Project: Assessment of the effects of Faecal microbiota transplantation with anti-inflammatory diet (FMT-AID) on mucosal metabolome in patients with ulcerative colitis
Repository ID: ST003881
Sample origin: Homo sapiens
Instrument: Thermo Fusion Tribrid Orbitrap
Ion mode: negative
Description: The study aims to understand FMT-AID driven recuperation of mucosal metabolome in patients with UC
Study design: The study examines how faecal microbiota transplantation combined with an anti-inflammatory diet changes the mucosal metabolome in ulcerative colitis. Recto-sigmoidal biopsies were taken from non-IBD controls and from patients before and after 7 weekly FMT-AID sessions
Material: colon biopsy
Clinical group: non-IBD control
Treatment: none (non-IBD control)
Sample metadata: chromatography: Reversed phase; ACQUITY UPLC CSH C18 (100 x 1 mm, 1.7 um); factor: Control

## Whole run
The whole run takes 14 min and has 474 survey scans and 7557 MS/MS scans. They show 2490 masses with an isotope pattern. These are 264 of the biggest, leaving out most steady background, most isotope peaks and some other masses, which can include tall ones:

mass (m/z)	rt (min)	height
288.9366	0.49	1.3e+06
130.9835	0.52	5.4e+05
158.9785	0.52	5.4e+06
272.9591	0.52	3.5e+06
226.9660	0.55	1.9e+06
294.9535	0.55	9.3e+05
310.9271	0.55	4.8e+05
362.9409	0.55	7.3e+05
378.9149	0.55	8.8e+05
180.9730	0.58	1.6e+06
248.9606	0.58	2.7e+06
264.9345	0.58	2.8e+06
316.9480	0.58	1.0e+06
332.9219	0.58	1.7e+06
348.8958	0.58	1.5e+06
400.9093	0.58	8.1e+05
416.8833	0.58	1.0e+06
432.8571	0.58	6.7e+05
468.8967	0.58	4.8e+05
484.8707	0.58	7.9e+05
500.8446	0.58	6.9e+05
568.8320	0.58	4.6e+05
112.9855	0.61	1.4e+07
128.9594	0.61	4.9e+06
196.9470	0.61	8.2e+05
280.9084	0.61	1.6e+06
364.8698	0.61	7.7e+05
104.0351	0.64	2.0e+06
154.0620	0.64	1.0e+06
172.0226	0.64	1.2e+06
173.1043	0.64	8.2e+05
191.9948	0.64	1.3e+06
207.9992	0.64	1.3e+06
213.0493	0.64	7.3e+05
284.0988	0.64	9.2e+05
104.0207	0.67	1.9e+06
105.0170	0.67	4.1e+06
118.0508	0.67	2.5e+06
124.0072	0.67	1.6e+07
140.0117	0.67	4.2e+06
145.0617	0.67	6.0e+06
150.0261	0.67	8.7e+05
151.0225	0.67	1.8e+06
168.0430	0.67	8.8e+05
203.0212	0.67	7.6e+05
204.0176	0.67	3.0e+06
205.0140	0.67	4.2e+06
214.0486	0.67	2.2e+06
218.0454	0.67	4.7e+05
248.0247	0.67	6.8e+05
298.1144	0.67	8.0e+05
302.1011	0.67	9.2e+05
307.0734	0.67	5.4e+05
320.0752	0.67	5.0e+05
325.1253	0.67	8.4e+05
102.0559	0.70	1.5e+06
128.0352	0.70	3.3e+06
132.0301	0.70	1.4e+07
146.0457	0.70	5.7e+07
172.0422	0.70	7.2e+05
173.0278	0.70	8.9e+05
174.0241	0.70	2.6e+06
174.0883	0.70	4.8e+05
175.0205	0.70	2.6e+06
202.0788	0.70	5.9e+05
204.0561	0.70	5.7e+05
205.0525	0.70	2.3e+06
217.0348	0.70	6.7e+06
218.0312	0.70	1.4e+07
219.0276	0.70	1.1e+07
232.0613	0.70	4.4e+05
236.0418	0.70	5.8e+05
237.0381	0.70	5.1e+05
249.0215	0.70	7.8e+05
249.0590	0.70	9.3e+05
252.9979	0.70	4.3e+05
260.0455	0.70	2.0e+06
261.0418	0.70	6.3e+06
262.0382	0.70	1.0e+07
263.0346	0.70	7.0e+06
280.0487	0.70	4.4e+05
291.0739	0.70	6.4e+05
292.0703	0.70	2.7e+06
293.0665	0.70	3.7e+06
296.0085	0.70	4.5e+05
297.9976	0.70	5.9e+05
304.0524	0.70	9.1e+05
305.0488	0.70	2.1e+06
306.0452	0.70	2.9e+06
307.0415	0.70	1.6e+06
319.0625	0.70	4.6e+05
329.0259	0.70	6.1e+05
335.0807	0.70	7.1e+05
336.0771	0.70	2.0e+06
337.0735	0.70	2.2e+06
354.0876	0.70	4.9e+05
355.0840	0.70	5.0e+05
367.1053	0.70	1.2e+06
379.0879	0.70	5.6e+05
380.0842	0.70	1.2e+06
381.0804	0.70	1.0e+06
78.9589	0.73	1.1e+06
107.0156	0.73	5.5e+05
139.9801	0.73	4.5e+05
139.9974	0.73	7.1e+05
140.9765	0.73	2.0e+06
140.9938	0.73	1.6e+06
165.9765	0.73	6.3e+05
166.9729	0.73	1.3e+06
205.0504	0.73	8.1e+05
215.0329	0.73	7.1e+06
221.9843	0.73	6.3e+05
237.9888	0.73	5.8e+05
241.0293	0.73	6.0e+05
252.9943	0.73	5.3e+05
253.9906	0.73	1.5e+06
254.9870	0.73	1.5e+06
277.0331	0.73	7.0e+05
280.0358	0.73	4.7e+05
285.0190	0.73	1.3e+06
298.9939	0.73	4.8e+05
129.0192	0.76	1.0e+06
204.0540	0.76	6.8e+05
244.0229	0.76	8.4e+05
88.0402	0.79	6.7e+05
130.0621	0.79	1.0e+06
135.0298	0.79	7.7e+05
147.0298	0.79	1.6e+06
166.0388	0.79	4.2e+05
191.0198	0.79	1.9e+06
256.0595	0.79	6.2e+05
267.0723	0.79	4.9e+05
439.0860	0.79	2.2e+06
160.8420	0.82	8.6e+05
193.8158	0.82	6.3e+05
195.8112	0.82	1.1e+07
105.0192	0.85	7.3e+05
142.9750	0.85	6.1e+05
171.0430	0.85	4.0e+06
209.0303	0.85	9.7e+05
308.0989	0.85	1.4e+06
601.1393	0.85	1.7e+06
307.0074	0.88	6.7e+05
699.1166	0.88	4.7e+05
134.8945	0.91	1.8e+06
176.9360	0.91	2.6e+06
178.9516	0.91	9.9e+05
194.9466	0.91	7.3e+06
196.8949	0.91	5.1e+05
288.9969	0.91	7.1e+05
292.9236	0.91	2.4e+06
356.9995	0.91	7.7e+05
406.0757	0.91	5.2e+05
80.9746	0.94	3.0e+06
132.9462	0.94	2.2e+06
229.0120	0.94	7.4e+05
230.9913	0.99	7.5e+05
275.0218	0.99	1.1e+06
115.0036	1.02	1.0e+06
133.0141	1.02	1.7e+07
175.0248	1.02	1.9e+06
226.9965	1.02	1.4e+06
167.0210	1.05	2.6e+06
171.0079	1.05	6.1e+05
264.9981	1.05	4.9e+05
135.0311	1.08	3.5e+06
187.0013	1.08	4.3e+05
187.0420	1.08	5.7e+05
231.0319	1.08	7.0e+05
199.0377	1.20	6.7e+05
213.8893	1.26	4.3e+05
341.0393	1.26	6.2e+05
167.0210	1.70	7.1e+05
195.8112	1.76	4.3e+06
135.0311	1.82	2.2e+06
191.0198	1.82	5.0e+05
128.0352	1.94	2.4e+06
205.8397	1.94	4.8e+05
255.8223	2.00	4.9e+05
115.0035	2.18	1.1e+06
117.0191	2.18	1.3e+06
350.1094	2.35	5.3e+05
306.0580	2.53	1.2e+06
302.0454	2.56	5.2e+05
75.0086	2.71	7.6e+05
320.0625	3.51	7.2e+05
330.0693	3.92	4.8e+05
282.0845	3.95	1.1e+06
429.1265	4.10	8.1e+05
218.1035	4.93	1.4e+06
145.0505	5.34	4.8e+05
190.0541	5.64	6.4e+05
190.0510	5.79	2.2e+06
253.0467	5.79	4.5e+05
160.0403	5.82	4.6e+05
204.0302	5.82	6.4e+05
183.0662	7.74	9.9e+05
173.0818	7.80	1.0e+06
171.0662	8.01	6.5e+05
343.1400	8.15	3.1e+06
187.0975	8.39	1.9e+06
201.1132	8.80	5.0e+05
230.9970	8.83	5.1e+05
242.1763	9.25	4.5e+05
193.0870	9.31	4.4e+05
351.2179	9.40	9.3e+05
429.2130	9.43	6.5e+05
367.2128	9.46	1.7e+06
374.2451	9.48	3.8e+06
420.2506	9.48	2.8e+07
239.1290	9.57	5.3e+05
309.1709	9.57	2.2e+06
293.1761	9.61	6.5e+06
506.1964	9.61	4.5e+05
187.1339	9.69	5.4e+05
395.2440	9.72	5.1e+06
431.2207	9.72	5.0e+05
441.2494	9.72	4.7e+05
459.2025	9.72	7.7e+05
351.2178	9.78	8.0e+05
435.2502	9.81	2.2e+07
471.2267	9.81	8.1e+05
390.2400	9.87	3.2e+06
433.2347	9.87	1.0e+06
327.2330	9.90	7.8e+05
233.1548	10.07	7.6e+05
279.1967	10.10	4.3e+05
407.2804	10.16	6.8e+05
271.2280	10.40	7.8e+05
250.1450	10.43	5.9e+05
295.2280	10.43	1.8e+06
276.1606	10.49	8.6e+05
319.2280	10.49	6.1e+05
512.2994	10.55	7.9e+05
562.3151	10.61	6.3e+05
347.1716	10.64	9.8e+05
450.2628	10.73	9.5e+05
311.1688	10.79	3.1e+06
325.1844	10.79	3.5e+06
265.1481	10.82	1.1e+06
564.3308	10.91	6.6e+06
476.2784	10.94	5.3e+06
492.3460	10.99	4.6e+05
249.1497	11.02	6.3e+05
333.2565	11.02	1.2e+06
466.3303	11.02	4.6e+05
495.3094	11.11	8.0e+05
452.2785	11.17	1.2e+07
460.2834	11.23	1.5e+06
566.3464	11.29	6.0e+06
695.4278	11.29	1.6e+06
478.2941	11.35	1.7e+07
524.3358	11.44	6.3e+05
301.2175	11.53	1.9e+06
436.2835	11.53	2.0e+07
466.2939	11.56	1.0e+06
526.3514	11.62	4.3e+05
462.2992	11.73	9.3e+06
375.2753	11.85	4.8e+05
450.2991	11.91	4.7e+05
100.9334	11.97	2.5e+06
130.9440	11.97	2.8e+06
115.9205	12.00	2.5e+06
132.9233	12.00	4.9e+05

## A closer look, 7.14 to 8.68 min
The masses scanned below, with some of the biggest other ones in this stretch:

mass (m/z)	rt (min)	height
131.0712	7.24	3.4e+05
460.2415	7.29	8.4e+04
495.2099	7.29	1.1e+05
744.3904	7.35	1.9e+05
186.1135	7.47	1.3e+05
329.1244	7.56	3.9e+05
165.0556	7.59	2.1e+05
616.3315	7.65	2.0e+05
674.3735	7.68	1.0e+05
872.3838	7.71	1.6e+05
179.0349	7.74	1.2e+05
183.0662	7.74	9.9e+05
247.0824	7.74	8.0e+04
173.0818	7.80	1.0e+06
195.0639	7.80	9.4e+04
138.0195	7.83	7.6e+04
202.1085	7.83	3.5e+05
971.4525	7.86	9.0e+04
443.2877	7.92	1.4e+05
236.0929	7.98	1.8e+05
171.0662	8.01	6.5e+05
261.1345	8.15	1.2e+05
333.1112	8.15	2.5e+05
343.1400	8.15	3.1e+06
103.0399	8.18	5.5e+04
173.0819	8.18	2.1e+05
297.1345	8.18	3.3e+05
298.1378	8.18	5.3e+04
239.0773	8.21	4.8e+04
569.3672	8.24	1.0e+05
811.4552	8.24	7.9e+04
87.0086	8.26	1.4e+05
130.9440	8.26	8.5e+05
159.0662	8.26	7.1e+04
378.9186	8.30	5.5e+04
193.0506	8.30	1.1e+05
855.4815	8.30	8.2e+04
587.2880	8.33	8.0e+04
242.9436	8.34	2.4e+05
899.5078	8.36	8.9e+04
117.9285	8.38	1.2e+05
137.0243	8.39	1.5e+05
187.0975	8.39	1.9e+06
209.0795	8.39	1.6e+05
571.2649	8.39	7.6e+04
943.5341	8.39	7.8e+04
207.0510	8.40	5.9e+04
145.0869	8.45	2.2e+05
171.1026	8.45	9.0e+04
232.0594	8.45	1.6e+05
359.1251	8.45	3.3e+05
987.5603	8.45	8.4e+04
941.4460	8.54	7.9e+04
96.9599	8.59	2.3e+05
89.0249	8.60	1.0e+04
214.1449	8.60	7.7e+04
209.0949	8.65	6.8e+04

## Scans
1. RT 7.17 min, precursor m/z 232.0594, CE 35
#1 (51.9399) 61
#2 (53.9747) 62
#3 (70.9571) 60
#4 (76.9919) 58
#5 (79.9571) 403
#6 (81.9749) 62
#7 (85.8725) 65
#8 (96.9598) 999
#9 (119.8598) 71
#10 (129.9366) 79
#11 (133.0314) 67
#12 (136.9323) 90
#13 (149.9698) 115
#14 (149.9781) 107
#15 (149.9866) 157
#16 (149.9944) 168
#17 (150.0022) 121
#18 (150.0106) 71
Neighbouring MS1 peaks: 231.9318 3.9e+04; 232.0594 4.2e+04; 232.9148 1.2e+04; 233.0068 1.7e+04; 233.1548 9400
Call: Likely inorganic or metal-containing ion. (p = 0.80) The spectrum may be mixed.

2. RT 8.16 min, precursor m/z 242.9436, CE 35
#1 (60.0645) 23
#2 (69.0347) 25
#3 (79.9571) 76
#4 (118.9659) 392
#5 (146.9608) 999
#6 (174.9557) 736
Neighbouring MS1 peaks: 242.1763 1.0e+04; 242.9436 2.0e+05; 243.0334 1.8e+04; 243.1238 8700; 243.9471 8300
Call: Likely inorganic or metal-containing ion. This scan alone may not settle the call. (p = 0.78)

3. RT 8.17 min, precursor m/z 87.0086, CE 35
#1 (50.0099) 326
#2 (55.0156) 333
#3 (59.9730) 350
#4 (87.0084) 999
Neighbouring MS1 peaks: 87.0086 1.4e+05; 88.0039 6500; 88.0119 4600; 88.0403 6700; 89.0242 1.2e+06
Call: The ion is C3H3O3-. May be an in-source fragment. Some main peaks are unassigned, so the spectrum may be mixed.

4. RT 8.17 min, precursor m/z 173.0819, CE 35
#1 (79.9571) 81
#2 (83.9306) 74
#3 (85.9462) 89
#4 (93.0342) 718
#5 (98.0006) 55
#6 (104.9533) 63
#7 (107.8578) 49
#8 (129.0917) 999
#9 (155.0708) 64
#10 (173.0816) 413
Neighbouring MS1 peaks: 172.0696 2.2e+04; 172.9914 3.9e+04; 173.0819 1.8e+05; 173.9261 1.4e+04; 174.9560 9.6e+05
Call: The ion is C8H13O4-. (p = 0.99).
Fragment ions: m/z 173.0816 precursor | m/z 155.0708 C8H11O3- | m/z 129.0917 C7H13O2- | m/z 93.0342 C6H5O-

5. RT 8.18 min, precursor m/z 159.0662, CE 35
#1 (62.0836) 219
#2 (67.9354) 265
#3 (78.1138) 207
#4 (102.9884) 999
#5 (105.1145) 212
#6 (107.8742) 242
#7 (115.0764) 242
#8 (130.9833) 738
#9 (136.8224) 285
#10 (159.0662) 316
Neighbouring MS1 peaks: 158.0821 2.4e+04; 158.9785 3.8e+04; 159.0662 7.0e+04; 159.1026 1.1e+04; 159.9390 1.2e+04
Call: Ion formula probably C7H11O4-. This scan alone may not settle the call. Some main peaks are unassigned, so the spectrum may be mixed.

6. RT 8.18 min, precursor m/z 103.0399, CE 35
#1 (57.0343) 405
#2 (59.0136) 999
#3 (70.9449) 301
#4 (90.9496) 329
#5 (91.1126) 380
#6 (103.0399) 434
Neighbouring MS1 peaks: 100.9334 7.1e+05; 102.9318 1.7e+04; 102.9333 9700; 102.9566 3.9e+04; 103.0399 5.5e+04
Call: Ion formula probably C4H7O3-. (p = 0.76) The spectrum may be mixed.
Fragment ions: m/z 103.0399 precursor | m/z 59.0136 C2H3O2- | m/z 57.0343 C3H5O-

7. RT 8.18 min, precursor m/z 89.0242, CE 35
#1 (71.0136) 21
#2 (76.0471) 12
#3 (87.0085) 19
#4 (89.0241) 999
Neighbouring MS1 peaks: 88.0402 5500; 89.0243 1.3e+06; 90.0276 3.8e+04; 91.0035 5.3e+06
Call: Ion formula probably C3H5O3-.

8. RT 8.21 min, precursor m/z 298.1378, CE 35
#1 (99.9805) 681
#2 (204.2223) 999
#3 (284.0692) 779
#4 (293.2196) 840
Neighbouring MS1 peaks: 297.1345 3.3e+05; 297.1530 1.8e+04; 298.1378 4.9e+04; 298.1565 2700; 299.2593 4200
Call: The ion is C15H21O6-. What was isolated is the M+1 isotope of that ion.

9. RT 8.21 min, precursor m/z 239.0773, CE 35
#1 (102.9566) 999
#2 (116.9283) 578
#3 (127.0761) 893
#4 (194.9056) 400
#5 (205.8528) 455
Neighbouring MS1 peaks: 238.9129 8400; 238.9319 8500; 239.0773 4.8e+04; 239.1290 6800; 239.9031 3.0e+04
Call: Ion formula probably C8H15O8-. This scan alone may not settle the call. Some main peaks are unassigned, so the spectrum may be mixed.

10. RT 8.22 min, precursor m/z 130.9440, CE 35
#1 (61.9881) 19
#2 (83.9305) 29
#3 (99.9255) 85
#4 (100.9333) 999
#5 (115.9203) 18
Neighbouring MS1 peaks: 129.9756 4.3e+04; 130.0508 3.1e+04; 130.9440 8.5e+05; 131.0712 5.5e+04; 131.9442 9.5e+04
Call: Likely inorganic or metal-containing ion. (p = 0.80)

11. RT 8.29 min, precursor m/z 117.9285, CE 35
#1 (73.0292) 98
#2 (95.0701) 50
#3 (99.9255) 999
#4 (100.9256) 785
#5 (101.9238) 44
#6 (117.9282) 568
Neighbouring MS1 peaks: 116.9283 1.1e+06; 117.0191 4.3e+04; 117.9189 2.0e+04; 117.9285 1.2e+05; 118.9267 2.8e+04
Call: Likely inorganic or metal-containing ion. (p = 0.80)

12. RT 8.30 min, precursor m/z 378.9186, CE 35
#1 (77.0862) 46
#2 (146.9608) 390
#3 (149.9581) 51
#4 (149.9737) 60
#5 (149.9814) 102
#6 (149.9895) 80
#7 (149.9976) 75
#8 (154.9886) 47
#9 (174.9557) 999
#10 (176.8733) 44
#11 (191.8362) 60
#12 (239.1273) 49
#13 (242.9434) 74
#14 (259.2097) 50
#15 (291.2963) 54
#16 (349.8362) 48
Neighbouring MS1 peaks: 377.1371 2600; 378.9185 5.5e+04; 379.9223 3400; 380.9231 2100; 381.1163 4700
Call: Likely inorganic or metal-containing ion. (p = 0.80)

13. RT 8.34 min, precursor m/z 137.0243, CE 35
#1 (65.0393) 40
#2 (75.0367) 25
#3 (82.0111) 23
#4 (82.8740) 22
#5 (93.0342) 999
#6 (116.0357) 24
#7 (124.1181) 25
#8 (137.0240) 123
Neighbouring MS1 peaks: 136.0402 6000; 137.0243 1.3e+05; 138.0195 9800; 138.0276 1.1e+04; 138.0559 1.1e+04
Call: The ion is C7H5O3-. (p = 0.93).
Ranked candidates for C7H6O3 [M-H]-: Salicylic acid, O=C(O)c1ccccc1O: 0.05 | 4-Hydroxybenzoic acid, O=C(O)c1ccc(O)cc1: 0.04 | 7-oxabicyclo[4.1.0]hepta-2,4-diene-2-carboxylic acid, O=C(O)C1=CC=CC2OC12: 0.04 | something else: 0.87
Fragment ions: m/z 137.0240 precursor | m/z 93.0342 C6H5O- | m/z 65.0393 C5H5-

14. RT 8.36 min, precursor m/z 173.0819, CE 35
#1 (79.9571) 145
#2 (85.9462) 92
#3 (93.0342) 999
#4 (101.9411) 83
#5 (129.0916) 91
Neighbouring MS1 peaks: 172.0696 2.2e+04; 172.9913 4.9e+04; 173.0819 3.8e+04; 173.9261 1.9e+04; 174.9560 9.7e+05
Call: The ion is C8H13O4-. (p = 0.99).
Fragment ions: m/z 129.0916 C7H13O2- | m/z 93.0342 C6H5O-

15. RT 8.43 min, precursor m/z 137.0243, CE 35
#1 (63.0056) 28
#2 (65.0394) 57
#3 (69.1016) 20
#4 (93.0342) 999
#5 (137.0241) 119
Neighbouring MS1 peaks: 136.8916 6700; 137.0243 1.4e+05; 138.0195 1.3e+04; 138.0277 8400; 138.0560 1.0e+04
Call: Tentatively Salicylic acid, O=C(O)c1ccccc1O (C7H6O3, [M-H]-). (p = 0.55).
Ranked candidates for C7H6O3 [M-H]-: Salicylic acid, O=C(O)c1ccccc1O: 0.55 | 3-hydroxybenzoic acid, O=C(O)c1cccc(O)c1: 0.08 | 4-oxocyclohexa-2,5-diene-1-carboxylic acid, O=C1C=CC(C(=O)O)C=C1: 0.06 | something else: 0.31
Fragment ions: m/z 137.0241 precursor | m/z 93.0342 C6H5O- | m/z 65.0394 C5H5-

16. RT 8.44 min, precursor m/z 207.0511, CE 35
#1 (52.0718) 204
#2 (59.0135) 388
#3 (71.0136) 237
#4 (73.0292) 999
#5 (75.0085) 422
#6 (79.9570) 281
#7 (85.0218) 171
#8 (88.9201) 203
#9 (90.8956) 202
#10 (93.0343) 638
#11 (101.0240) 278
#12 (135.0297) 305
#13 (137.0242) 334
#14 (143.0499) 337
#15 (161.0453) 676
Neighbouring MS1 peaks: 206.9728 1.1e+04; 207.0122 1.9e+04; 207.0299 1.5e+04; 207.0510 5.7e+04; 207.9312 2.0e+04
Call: The ion is C7H11O7-. (p = 1.00).
Fragment ions: m/z 161.0453 C6H9O5- | m/z 135.0297 C4H7O5- | m/z 101.0240 C4H5O3- | m/z 93.0343 C6H5O- | m/z 75.0085 C2H3O3- | m/z 73.0292 C3H5O2- | m/z 71.0136 C3H3O2- | m/z 59.0135 C2H3O2-

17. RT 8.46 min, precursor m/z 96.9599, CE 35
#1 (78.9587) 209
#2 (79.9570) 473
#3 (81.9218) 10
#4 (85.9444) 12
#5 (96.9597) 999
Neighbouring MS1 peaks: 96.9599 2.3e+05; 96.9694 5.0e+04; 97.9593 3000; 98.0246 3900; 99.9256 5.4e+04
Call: The ion is HO4S-. May be an in-source fragment. (p = 0.98)

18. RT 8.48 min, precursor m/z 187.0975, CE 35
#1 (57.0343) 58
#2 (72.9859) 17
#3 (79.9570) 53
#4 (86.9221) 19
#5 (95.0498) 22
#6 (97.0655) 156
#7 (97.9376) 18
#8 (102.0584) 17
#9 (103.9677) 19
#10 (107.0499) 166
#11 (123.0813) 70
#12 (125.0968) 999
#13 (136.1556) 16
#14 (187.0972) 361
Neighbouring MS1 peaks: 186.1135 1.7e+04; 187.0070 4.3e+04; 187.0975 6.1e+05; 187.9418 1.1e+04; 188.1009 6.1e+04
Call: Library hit: Azelaic acid; C9H16O4; [M-H]-; O=C(O)CCCCCCCC(=O)O. Lipid shorthand: FA 9:1;O2.
Fragment ions: m/z 187.0972 precursor | m/z 125.0968 C8H13O- | m/z 123.0813 C8H11O- | m/z 97.0655 C6H9O- | m/z 95.0498 C6H7O- | m/z 57.0343 C3H5O-

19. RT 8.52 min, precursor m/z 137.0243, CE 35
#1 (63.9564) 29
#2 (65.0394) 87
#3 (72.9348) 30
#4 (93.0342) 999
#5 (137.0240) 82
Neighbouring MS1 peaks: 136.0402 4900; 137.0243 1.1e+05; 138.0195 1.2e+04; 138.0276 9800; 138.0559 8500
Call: Ion C7H5O3-, likely [M-H]- of C7H6O3; structure open. (p = 0.98).
Ranked candidates for C7H6O3 [M-H]-: Salicylic acid, O=C(O)c1ccccc1O: 0.36 | 4-Hydroxybenzoic acid, O=C(O)c1ccc(O)cc1: 0.13 | something else: 0.51
Fragment ions: m/z 137.0240 precursor | m/z 93.0342 C6H5O- | m/z 65.0394 C5H5-

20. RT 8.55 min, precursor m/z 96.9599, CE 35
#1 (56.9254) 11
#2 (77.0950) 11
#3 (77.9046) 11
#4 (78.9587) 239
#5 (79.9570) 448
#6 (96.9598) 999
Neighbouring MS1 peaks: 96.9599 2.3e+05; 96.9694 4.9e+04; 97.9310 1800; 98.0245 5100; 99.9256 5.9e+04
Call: The ion is HO4S-. May be an in-source fragment. (p = 0.97)

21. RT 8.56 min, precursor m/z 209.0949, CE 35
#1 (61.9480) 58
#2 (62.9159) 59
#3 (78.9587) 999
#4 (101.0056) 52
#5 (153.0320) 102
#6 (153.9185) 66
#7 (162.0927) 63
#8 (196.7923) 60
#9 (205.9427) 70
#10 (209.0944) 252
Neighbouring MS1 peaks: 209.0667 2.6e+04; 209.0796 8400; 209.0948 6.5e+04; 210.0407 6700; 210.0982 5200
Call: Ion C8H18O4P-, likely [M-H]- of C8H19O4P; structure open. (p = 0.96). Class: Organic phosphoric acids and derivatives.
Ranked candidates for C8H19O4P [M-H]-: Di-n-butyl phosphate, CCCCOP(=O)(O)OCCCC: 0.35 | Octyl dihydrogen phosphate, CCCCCCCCOP(=O)(O)O: 0.06 | something else: 0.59
Fragment ions: m/z 209.0944 precursor | m/z 153.0320 C4H10O4P- | m/z 78.9587 O3P-

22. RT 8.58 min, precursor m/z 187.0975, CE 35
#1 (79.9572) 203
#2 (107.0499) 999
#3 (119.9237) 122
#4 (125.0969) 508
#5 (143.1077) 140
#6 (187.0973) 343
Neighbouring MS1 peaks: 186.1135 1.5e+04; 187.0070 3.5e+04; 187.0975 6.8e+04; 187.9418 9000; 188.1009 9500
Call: Ion C9H15O4-, likely [M-H]- of C9H16O4; structure open. (p = 0.95).
Ranked candidates for C9H16O4 [M-H]-: 3,4-dimethylheptanedioic acid, CC(CCC(=O)O)C(C)CC(=O)O: 0.09 | Azelaic acid, O=C(O)CCCCCCCC(=O)O: 0.05 | something else: 0.86
Fragment ions: m/z 187.0973 precursor | m/z 143.1077 C8H15O2- | m/z 125.0969 C8H13O- | m/z 107.0499 C7H7O-

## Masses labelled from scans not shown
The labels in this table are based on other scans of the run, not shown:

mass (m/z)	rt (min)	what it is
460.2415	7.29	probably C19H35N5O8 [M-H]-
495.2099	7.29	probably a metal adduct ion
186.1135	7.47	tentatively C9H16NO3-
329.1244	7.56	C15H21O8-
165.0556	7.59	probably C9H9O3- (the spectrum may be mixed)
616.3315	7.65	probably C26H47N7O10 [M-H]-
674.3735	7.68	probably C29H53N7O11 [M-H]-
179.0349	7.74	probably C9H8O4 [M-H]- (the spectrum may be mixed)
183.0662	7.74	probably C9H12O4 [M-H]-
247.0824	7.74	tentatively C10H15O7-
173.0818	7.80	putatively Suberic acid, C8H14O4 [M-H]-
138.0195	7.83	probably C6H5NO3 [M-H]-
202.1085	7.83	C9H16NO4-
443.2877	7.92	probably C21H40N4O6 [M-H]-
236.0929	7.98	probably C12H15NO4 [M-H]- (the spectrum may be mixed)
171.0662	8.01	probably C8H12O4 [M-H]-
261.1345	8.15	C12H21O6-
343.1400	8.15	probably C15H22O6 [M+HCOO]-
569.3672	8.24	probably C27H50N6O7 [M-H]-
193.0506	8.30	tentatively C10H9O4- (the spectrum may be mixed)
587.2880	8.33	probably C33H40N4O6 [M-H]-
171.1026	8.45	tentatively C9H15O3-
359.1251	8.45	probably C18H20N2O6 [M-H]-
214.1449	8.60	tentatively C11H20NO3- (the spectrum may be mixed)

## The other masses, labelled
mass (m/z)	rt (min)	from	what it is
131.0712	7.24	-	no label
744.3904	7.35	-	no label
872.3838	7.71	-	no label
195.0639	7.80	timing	probably [M+Na-2H]- of the molecule that gives 173.0818 (putatively Suberic acid)
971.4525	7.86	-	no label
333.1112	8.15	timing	probably [M+Cl]- of the molecule that gives 343.1400 (C15H22O6)
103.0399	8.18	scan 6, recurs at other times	tentatively C4H7O3- (the spectrum may be mixed) (perhaps background, or a peak's tail)
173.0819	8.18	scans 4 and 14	C8H13O4-
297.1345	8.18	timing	probably [M-H]- of the molecule that gives 343.1400 (C15H22O6)
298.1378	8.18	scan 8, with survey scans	probably an isotope peak of 297.1345
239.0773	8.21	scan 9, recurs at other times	tentatively C8H15O8- (the spectrum may be mixed) (perhaps background, or a peak's tail)
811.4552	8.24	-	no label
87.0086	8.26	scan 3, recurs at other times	probably C3H3O3- (the spectrum may be mixed) (perhaps background, or a peak's tail)
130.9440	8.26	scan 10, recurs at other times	probably an inorganic or metal-containing ion (perhaps background, or a peak's tail)
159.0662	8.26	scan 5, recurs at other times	tentatively C7H11O4- (the spectrum may be mixed) (perhaps background, or a peak's tail)
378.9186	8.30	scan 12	probably an inorganic or metal-containing ion
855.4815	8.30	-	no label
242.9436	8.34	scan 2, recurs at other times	probably an inorganic or metal-containing ion (perhaps background, or a peak's tail)
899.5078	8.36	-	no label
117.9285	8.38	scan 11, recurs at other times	probably an inorganic or metal-containing ion (perhaps background, or a peak's tail)
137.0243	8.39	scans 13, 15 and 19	tentatively Salicylic acid, C7H6O3 [M-H]-
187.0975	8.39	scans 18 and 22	putatively Azelaic acid, C9H16O4 [M-H]-
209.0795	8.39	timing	probably [M+Na-2H]- of the molecule that gives 187.0975 (putatively Azelaic acid)
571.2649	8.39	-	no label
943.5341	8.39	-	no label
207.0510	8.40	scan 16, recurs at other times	C7H11O7- (perhaps background, or a peak's tail)
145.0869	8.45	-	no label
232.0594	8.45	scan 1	probably an inorganic or metal-containing ion
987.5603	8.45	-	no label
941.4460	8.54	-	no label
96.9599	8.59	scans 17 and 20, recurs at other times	probably HO4S- (perhaps background, or a peak's tail)
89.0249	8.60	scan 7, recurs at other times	tentatively C3H5O3- (perhaps background, or a peak's tail)
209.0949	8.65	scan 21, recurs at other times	probably C8H19O4P [M-H]- (perhaps background, or a peak's tail)

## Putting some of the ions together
- At 7.80 min, 2 masses probably come from one molecule, putatively Suberic acid (C8H14O4): 173.0818 [M-H]- and 195.0639 [M+Na-2H]-.
- At 8.15 min, 3 masses probably come from one molecule, C15H22O6: 343.1400 [M+HCOO]-, 297.1345 [M-H]- and 333.1112 [M+Cl]-.
- At 8.39 min, 2 masses probably come from one molecule, putatively Azelaic acid (C9H16O4): 187.0975 [M-H]- and 209.0795 [M+Na-2H]-.